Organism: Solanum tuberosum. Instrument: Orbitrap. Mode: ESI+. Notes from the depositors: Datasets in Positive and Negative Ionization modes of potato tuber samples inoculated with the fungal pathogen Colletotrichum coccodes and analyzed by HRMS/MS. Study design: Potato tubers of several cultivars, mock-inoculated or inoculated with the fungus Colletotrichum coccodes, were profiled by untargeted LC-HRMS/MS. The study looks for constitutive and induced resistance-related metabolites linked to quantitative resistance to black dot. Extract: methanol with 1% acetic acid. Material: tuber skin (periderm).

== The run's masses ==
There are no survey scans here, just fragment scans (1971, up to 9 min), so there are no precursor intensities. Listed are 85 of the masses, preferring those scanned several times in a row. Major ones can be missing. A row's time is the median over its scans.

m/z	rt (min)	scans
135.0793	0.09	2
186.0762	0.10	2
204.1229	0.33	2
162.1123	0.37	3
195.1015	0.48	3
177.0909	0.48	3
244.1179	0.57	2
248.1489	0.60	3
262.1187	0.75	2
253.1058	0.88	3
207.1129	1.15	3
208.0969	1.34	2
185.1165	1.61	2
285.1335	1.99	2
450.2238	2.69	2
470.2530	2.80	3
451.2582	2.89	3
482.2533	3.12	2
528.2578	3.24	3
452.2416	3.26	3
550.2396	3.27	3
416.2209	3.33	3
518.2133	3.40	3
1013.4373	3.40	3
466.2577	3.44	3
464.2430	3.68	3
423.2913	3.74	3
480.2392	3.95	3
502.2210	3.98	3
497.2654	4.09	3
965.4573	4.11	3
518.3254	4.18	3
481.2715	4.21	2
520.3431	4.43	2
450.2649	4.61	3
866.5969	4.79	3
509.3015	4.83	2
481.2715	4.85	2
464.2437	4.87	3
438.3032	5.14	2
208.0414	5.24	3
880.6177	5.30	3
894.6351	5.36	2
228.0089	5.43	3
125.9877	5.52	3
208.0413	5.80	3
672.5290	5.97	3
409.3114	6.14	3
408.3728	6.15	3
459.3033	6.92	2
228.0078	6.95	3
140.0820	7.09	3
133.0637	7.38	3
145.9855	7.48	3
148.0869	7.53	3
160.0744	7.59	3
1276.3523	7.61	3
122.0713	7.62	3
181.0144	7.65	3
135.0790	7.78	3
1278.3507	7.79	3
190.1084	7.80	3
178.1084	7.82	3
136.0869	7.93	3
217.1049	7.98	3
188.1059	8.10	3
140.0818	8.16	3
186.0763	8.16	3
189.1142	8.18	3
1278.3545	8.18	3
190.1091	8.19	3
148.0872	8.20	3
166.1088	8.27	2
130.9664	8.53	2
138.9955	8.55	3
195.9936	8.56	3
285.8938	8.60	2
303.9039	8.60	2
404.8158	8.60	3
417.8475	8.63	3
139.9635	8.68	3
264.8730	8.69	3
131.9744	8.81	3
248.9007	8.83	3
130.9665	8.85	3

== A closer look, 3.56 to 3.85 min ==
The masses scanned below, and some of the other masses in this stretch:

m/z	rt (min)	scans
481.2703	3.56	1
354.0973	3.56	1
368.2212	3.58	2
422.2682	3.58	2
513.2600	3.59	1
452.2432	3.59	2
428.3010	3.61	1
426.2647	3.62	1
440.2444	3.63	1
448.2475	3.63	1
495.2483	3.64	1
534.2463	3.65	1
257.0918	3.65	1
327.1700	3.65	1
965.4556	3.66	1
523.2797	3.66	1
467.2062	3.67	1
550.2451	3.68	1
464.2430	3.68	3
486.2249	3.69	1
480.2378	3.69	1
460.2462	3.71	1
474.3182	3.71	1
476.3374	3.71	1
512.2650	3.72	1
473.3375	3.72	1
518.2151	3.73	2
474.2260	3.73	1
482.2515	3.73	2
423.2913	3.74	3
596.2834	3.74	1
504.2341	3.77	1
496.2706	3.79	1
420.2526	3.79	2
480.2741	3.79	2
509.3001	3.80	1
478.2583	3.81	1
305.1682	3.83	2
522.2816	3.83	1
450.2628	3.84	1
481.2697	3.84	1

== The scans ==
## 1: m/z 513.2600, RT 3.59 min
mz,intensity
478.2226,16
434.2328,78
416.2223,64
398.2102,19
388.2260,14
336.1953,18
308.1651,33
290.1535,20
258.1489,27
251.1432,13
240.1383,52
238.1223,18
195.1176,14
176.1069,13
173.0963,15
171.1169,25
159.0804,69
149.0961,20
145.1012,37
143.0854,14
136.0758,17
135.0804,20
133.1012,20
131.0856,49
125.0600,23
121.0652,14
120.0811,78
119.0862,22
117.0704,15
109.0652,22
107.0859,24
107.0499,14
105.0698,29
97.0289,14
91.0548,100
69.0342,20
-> Tentative: Cytochalasine (C28H33NO7, [M+NH4]+), CC1CC=CC2C3OC3(C)C(C)C3C(Cc4ccccc4)N=C(O)C23OC(=O)OC=CC(C)(O)C1=O, or a close isomer.
Fragment ions: 69.0342 C4H5O+; 91.0548 C7H7+; 105.0698 C8H9+; 107.0859 C8H11+; 117.0704 C9H9+; 119.0862 C9H11+; 120.0811 C8H10N+; 125.0600 C7H9O2+; 131.0856 C10H11+; 143.0854 C11H11+; 145.1012 C11H13+; 159.0804 C11H11O+; 171.1169 C13H15+; 195.1176 C15H15+; 240.1383 C16H18NO+; 251.1432 C18H19O+; 258.1489 C16H20NO2+; 290.1535 C20H20NO+; 308.1651 C20H22NO2+; 336.1953 C22H26NO2+ (C6H11NO5 lost); 416.2223 C27H30NO3+; 434.2328 C27H32NO4+ (CH5NO3 lost); 478.2226 C28H32NO6+ (H2O + NH3 lost)

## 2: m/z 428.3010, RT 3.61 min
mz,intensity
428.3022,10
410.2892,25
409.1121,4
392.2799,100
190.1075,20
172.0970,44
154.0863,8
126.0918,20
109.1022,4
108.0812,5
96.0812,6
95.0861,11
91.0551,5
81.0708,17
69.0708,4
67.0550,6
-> Composition C23H42NO6+; not identified further.
Fragment ions: 67.0550 C5H7+; 69.0708 C5H9+; 81.0708 C6H9+; 91.0551 C7H7+; 95.0861 C7H11+; 96.0812 C6H10N+; 108.0812 C7H10N+; 109.1022 C8H13+; 126.0918 C7H12NO+; 154.0863 C8H12NO2+; 172.0970 C8H14NO3+; 190.1075 C8H16NO4+; 392.2799 C23H38NO4+ (2 H2O lost); 410.2892 C23H40NO5+ (H2O lost); 428.3022 C23H42NO6+ precursor

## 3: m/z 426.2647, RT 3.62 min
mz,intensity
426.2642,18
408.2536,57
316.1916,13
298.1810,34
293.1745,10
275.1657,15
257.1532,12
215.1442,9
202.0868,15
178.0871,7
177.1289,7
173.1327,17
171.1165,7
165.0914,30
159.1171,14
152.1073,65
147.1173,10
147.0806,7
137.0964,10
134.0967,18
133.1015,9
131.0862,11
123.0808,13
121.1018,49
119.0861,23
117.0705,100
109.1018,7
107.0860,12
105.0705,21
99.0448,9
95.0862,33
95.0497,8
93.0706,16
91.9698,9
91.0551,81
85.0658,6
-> Composition C26H36NO4+; not identified further.
Fragment ions: 85.0658 C5H9O+; 91.0551 C7H7+; 93.0706 C7H9+; 95.0497 C6H7O+; 95.0862 C7H11+; 99.0448 C5H7O2+; 105.0705 C8H9+; 107.0860 C8H11+; 109.1018 C8H13+; 117.0705 C9H9+; 119.0861 C9H11+; 121.1018 C9H13+; 123.0808 C8H11O+; 131.0862 C10H11+; 133.1015 C10H13+; 134.0967 C9H12N+; 137.0964 C9H13O+; 147.0806 C10H11O+; 147.1173 C11H15+; 152.1073 C9H14NO+; 159.1171 C12H15+; 165.0914 C10H13O2+; 171.1165 C13H15+; 173.1327 C13H17+; 177.1289 C12H17O+; 178.0871 C10H12NO2+; 202.0868 C12H12NO2+; 215.1442 C15H19O+; 257.1532 C17H21O2+ (C9H15NO2 lost); 275.1657 C17H23O3+ (C9H13NO lost); 293.1745 C17H25O4+ (C9H11N lost); 298.1810 C19H24NO2+ (C7H12O2 lost); 316.1916 C19H26NO3+ (C7H10O lost); 408.2536 C26H34NO3+ (H2O lost); 426.2642 C26H36NO4+ precursor

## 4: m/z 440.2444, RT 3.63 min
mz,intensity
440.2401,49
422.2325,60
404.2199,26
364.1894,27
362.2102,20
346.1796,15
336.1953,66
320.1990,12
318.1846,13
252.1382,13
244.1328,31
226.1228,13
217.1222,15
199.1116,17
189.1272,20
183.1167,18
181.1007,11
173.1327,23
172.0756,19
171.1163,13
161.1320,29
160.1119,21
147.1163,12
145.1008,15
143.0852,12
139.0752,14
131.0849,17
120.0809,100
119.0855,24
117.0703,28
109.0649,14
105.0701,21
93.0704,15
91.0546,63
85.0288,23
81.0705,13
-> Composition C26H34NO5+; not identified further.
Fragment ions: 81.0705 C6H9+; 85.0288 C4H5O2+; 91.0546 C7H7+; 93.0704 C7H9+; 105.0701 C8H9+; 109.0649 C7H9O+; 117.0703 C9H9+; 119.0855 C9H11+; 120.0809 C8H10N+; 131.0849 C10H11+; 139.0752 C8H11O2+; 143.0852 C11H11+; 145.1008 C11H13+; 147.1163 C11H15+; 160.1119 C11H14N+; 161.1320 C12H17+; 171.1163 C13H15+; 172.0756 C11H10NO+; 173.1327 C13H17+; 181.1007 C14H13+; 183.1167 C14H15+; 189.1272 C13H17O+; 199.1116 C14H15O+; 217.1222 C14H17O2+; 226.1228 C15H16NO+; 244.1328 C15H18NO2+ (C11H16O3 lost); 252.1382 C17H18NO+ (C9H16O4 lost); 318.1846 C22H24NO+ (C4H10O4 lost); 320.1990 C19H28O4+•; 336.1953 C22H26NO2+ (C4H8O3 lost); 346.1796 C23H24NO2+; 422.2325 C26H32NO4+ (H2O lost); 440.2401 C26H34NO5+ precursor

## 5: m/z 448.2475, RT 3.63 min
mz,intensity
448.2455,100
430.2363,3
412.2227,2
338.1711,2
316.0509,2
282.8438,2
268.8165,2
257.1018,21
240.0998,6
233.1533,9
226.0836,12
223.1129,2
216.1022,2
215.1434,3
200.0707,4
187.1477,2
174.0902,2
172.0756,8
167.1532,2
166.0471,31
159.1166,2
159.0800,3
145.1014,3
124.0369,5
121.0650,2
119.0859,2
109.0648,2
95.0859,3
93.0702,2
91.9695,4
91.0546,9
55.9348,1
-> Neutral losses: H2O to 430.2363. By mass alone: 159.1166 C12H15+, 145.1014 C11H13+, 119.0859 C9H11+, 95.0859 C7H11+, 93.0702 C7H9+, 91.0546 C7H7+. Commonly read as 91.0546 (benzyl or tropylium), though other structures fit. Candidate ion formulas, none certain: C20H38N3O6S+ 0.23.

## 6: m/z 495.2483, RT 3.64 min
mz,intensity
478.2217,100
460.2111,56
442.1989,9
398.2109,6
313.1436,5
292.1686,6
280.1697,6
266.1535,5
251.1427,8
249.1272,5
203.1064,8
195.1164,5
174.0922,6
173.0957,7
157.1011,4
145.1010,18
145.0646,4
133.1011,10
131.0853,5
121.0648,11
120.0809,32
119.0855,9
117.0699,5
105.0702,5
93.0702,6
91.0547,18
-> C28H35N2O6+; most likely C28H31NO6 as [M+NH4]+. No structure assigned.
Fragment ions: 91.0547 C7H7+; 93.0702 C7H9+; 105.0702 C8H9+; 117.0699 C9H9+; 119.0855 C9H11+; 120.0809 C8H10N+; 121.0648 C8H9O+; 131.0853 C10H11+; 133.1011 C10H13+; 145.0646 C10H9O+; 145.1010 C11H13+; 157.1011 C12H13+; 173.0957 C12H13O+; 174.0922 C11H12NO+; 195.1164 C15H15+; 203.1064 C13H15O2+; 249.1272 C18H17O+; 251.1427 C18H19O+; 266.1535 C18H20NO+; 280.1697 C19H22NO+; 313.1436 C19H21O4+ (C9H14N2O2 lost); 398.2109 C27H28NO2+; 460.2111 C28H30NO5+ (H2O + NH3 lost); 478.2217 C28H32NO6+ (NH3 lost)

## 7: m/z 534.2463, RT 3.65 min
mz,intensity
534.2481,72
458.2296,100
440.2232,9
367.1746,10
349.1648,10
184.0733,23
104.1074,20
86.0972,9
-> Composition C29H37NNaO7+; not identified further. This ion alone may not settle the call.
Fragment ions: 86.0972 C5H12N+; 104.1074 C5H14NO+; 458.2296 C27H33NNaO4+ (C2H4O3 lost); 534.2481 C29H37NNaO7+ precursor

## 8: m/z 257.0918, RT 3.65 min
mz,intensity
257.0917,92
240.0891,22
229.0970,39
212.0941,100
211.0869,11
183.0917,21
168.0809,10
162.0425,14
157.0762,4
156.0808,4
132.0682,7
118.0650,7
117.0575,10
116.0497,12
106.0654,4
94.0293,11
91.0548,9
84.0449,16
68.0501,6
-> Composition C14H13N2O3+; not identified further.
Fragment ions: 68.0501 C4H6N+ (C10H7NO3 lost); 84.0449 C4H6NO+ (C10H7NO2 lost); 91.0548 C7H7+ (C7H6N2O3 lost); 94.0293 C5H4NO+ (C9H9NO2 lost); 106.0654 C7H8N+ (C7H5NO3 lost); 116.0497 C8H6N+ (C6H7NO3 lost); 117.0575 C8H7N+•; 118.0650 C8H8N+ (C6H5NO3 lost); 156.0808 C11H10N+ (C3H3NO3 lost); 157.0762 C10H9N2+ (C4H4O3 lost); 162.0425 C8H6N2O2+•; 168.0809 C12H10N+ (C2H3NO3 lost); 183.0917 C12H11N2+ (C2H2O3 lost); 211.0869 C13H11N2O+ (CH2O2 lost); 212.0941 C13H12N2O+•; 229.0970 C13H13N2O2+ (CO lost); 240.0891 C14H12N2O2+•; 257.0917 C14H13N2O3+ precursor

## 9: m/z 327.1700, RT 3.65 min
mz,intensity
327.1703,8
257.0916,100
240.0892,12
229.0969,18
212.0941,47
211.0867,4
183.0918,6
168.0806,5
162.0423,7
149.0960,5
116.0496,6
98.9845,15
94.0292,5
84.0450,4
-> C19H23N2O3+; most likely C19H22N2O3 as [M+H]+. No structure assigned.
Fragment ions: 84.0450 C4H6NO+; 94.0292 C5H4NO+; 116.0496 C8H6N+; 149.0960 C10H13O+ (C9H10N2O2 lost); 168.0806 C12H10N+ (C7H13NO3 lost); 183.0918 C12H11N2+ (C7H12O3 lost); 211.0867 C13H11N2O+ (C6H12O2 lost); 212.0941 C13H12N2O+•; 229.0969 C13H13N2O2+ (C6H10O lost); 240.0892 C14H12N2O2+•; 257.0916 C14H13N2O3+ (C5H10 lost); 327.1703 C19H23N2O3+ precursor

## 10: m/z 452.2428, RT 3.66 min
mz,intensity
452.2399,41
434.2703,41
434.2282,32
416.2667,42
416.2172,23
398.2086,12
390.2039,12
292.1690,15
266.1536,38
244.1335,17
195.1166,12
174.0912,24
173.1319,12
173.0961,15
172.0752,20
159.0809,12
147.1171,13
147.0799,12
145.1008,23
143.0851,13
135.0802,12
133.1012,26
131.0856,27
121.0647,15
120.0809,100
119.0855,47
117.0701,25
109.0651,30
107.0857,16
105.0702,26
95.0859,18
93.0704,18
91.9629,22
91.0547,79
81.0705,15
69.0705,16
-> Ion formula probably C27H34NO5+. May be an in-source fragment.
Fragment ions: 69.0705 C5H9+; 81.0705 C6H9+; 91.0547 C7H7+; 93.0704 C7H9+; 95.0859 C7H11+; 105.0702 C8H9+; 107.0857 C8H11+; 109.0651 C7H9O+; 117.0701 C9H9+; 119.0855 C9H11+; 120.0809 C8H10N+; 121.0647 C8H9O+; 131.0856 C10H11+; 133.1012 C10H13+; 135.0802 C9H11O+; 143.0851 C11H11+; 145.1008 C11H13+; 147.0799 C10H11O+; 147.1171 C11H15+; 159.0809 C11H11O+; 172.0752 C11H10NO+; 173.0961 C12H13O+; 173.1319 C13H17+; 174.0912 C11H12NO+; 195.1166 C15H15+; 244.1335 C15H18NO2+; 266.1536 C18H20NO+ (C9H14O4 lost); 292.1690 C20H22NO+ (C7H12O4 lost); 398.2086 C24H30O5+•; 452.2399 C27H34NO5+ precursor

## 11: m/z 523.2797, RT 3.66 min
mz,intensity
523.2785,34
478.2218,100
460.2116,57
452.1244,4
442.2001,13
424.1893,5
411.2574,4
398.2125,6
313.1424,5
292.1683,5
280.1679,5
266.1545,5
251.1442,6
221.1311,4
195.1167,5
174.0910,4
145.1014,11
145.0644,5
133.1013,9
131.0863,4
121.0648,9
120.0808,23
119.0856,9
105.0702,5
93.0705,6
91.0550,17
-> Ion formula probably C30H39N2O6+. This ion alone may not settle the call.
Fragment ions: 91.0550 C7H7+; 93.0705 C7H9+; 105.0702 C8H9+; 119.0856 C9H11+; 120.0808 C8H10N+; 121.0648 C8H9O+; 131.0863 C10H11+; 133.1013 C10H13+; 145.0644 C10H9O+; 145.1014 C11H13+; 174.0910 C11H12NO+; 195.1167 C15H15+; 251.1442 C18H19O+; 266.1545 C18H20NO+; 398.2125 C27H28NO2+; 442.2001 C28H28NO4+; 460.2116 C28H30NO5+; 478.2218 C28H32NO6+ (C2H7N lost); 523.2785 C30H39N2O6+ precursor

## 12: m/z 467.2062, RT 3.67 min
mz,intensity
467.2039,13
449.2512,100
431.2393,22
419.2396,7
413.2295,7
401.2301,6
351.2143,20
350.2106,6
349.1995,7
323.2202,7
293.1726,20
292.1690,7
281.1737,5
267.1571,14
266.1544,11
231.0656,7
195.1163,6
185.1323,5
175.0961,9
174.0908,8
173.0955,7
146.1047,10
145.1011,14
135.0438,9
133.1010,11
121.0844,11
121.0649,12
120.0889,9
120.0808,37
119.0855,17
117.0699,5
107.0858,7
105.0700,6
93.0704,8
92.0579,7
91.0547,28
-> By mass alone: 145.1011 C11H13+, 133.1010 C10H13+, 120.0808 C8H10N+, 119.0855 C9H11+, 117.0699 C9H9+, 107.0858 C8H11+, 105.0700 C8H9+, 93.0704 C7H9+, 91.0547 C7H7+. Commonly read as 120.0808 (phenylalanine immonium), 91.0547 (benzyl or tropylium), though other structures fit.

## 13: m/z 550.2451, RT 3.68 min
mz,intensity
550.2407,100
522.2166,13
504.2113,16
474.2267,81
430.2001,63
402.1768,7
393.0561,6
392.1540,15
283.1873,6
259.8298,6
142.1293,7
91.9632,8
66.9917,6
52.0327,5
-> C29H37NNaO8+; most likely C29H37NO8 as [M+Na]+. No structure assigned. This scan alone may not settle the call.
Fragment ions: 283.1873 C14H28NaO4+; 504.2113 C28H33NaO7+•; 550.2407 C29H37NNaO8+ precursor
Ranked candidates for C29H37NO8 [M+Na]+: COC(=O)OC12C(=O)NC(Cc3ccccc3)C1C(C)C1(C)OC1C2C=CCC(C)C(=O)C(C)(O)CC=O 29%; Cytochalasin Z19, C=C1C(C)C2C(Cc3ccccc3)NC(=O)C2(OC(=O)OC)C(C=CCC(C)C(=O)C(C)(O)CC=O)C1O 7%; other 64%

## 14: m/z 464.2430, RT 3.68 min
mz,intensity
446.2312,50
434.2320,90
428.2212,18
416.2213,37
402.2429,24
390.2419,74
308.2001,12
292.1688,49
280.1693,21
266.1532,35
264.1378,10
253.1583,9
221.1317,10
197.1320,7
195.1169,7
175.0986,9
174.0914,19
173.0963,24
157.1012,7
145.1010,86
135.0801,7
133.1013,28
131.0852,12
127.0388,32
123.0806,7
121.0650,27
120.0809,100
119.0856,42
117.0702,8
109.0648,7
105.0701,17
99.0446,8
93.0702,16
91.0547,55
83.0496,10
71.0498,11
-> Composition C28H34NO5+; not identified further.
Fragment ions: 71.0498 C4H7O+; 83.0496 C5H7O+; 91.0547 C7H7+; 93.0702 C7H9+; 99.0446 C5H7O2+; 105.0701 C8H9+; 109.0648 C7H9O+; 117.0702 C9H9+; 119.0856 C9H11+; 120.0809 C8H10N+; 121.0650 C8H9O+; 123.0806 C8H11O+; 127.0388 C6H7O3+; 131.0852 C10H11+; 133.1013 C10H13+; 135.0801 C9H11O+; 145.1010 C11H13+; 157.1012 C12H13+; 173.0963 C12H13O+; 174.0914 C11H12NO+; 195.1169 C15H15+; 197.1320 C15H17+; 253.1583 C18H21O+; 264.1378 C18H18NO+; 266.1532 C18H20NO+ (C10H14O4 lost); 280.1693 C19H22NO+ (C9H12O4 lost); 292.1688 C20H22NO+ (C8H12O4 lost); 308.2001 C21H26NO+ (C7H8O4 lost); 402.2429 C27H32NO2+ (CH2O3 lost); 416.2213 C27H30NO3+ (CH4O2 lost); 428.2212 C28H30NO3+ (2 H2O lost); 434.2320 C27H32NO4+ (CH2O lost); 446.2312 C28H32NO4+ (H2O lost)

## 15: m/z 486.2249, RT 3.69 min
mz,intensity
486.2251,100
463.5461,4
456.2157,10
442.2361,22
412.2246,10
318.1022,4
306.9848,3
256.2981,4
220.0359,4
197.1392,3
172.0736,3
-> Composition C28H33NNaO5+; not identified further. This ion alone may not settle the call.
Fragment ions: 172.0736 C9H11NNaO+; 412.2246 C26H31NNaO2+ (C2H2O3 lost); 442.2361 C27H33NNaO3+ (CO2 lost); 456.2157 C27H31NNaO4+ (CH2O lost); 486.2251 C28H33NNaO5+ precursor

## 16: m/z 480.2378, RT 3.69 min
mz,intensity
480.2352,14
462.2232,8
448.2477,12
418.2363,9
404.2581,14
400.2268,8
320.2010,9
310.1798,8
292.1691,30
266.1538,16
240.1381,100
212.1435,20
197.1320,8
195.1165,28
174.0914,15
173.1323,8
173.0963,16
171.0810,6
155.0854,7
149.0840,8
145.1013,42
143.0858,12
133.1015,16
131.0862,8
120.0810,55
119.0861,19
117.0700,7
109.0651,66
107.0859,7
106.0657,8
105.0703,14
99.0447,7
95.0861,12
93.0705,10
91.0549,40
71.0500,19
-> Composition C28H34NO6+; not identified further.
Fragment ions: 71.0500 C4H7O+; 91.0549 C7H7+; 93.0705 C7H9+; 95.0861 C7H11+; 99.0447 C5H7O2+; 105.0703 C8H9+; 106.0657 C7H8N+; 107.0859 C8H11+; 109.0651 C7H9O+; 117.0700 C9H9+; 119.0861 C9H11+; 120.0810 C8H10N+; 131.0862 C10H11+; 133.1015 C10H13+; 143.0858 C11H11+; 145.1013 C11H13+; 155.0854 C12H11+; 171.0810 C12H11O+; 173.0963 C12H13O+; 173.1323 C13H17+; 174.0914 C11H12NO+; 195.1165 C15H15+; 197.1320 C15H17+; 212.1435 C15H18N+; 240.1381 C16H18NO+; 266.1538 C18H20NO+; 292.1691 C20H22NO+ (C8H12O5 lost); 310.1798 C20H24NO2+ (C8H10O4 lost); 320.2010 C22H26NO+ (C6H8O5 lost); 400.2268 C27H30NO2+ (CH4O4 lost); 480.2352 C28H34NO6+ precursor

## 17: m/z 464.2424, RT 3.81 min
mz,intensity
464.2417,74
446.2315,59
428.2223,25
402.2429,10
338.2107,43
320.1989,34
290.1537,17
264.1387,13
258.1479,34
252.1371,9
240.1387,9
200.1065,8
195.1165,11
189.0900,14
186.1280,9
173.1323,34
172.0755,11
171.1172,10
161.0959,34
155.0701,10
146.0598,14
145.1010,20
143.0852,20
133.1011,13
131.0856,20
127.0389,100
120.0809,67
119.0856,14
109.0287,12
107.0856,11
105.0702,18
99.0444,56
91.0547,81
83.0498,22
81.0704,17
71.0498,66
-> Composition C28H34NO5+; not identified further.
Fragment ions: 71.0498 C4H7O+; 81.0704 C6H9+; 83.0498 C5H7O+; 91.0547 C7H7+; 99.0444 C5H7O2+; 105.0702 C8H9+; 107.0856 C8H11+; 109.0287 C6H5O2+; 119.0856 C9H11+; 120.0809 C8H10N+; 127.0389 C6H7O3+; 131.0856 C10H11+; 133.1011 C10H13+; 143.0852 C11H11+; 145.1010 C11H13+; 146.0598 C9H8NO+; 155.0701 C8H11O3+; 161.0959 C11H13O+; 171.1172 C13H15+; 172.0755 C11H10NO+; 173.1323 C13H17+; 186.1280 C13H16N+; 195.1165 C15H15+; 200.1065 C13H14NO+; 240.1387 C16H18NO+; 264.1387 C18H18NO+; 290.1537 C20H20NO+ (C8H14O4 lost); 320.1989 C19H28O4+•; 338.2107 C22H28NO2+ (C6H6O3 lost); 402.2429 C27H32NO2+ (CH2O3 lost); 428.2223 C28H30NO3+ (2 H2O lost); 446.2315 C28H32NO4+ (H2O lost); 464.2417 C28H34NO5+ precursor
Ranked candidates for C28H33NO5 [M+H]+: CC1=CCC(=O)OC23C(=O)NC(Cc4ccccc4)C2C(C)C2(C)OC2C3C=CCC(C)C1=O 9%; cytochalasin Z17, CC1=CCC(=O)OC23C(=O)NC(Cc4ccccc4)C2C(C)=C(C)C(O)C3C=CCC(C)C1=O 7%; other 84%

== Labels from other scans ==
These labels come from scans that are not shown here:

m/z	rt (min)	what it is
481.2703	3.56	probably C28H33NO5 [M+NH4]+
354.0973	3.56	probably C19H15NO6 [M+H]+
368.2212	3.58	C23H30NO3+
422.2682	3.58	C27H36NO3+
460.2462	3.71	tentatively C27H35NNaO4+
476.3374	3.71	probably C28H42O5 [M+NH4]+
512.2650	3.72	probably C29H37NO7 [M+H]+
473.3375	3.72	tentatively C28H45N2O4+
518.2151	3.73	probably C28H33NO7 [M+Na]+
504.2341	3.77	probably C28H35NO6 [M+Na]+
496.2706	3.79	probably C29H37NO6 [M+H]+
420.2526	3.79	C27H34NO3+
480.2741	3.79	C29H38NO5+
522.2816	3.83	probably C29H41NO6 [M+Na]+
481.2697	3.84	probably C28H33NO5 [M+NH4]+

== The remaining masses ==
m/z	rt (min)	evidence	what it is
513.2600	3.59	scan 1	tentatively Cytochalasine or an isomer, C28H33NO7 [M+NH4]+
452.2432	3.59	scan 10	tentatively C27H34NO5+
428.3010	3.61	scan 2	C23H42NO6+
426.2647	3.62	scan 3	C26H36NO4+
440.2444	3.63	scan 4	C26H34NO5+
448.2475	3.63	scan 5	unknown
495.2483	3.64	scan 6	probably C28H31NO6 [M+NH4]+
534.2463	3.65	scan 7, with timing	probably [M+Na]+ of the molecule that gives 512.2650 (C29H37NO7)
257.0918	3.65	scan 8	C14H13N2O3+
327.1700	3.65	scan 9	probably C19H22N2O3 [M+H]+
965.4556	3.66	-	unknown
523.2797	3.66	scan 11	tentatively C30H39N2O6+
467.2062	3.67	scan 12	unknown
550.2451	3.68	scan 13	probably C29H37NO8 [M+Na]+
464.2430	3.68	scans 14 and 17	C28H34NO5+
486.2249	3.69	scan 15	probably C28H33NNaO5+
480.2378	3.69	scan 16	C28H34NO6+
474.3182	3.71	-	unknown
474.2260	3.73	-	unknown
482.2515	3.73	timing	probably [M+H]+ of the molecule that gives 504.2341 (C28H35NO6)
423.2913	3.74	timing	probably [M+H-2H2O]+ of the molecule that gives 476.3374 (C28H42O5)
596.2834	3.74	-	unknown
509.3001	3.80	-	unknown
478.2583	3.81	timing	probably [M+H-H2O]+ of the molecule that gives 496.2706 (C29H37NO6)
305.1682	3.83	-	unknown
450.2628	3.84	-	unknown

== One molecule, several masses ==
- At 3.71 min, 2 masses probably come from one molecule, C28H42O5: 476.3374 [M+NH4]+ and 423.2913 [M+H-2H2O]+.
- At 3.72 min, 2 masses probably come from one molecule, C29H37NO7: 512.2650 [M+H]+ and 534.2463 [M+Na]+.
- At 3.77 min, 2 masses probably come from one molecule, C28H35NO6: 504.2341 [M+Na]+ and 482.2515 [M+H]+.
- At 3.79 min, 2 masses probably come from one molecule, C29H37NO6: 496.2706 [M+H]+ and 478.2583 [M+H-H2O]+.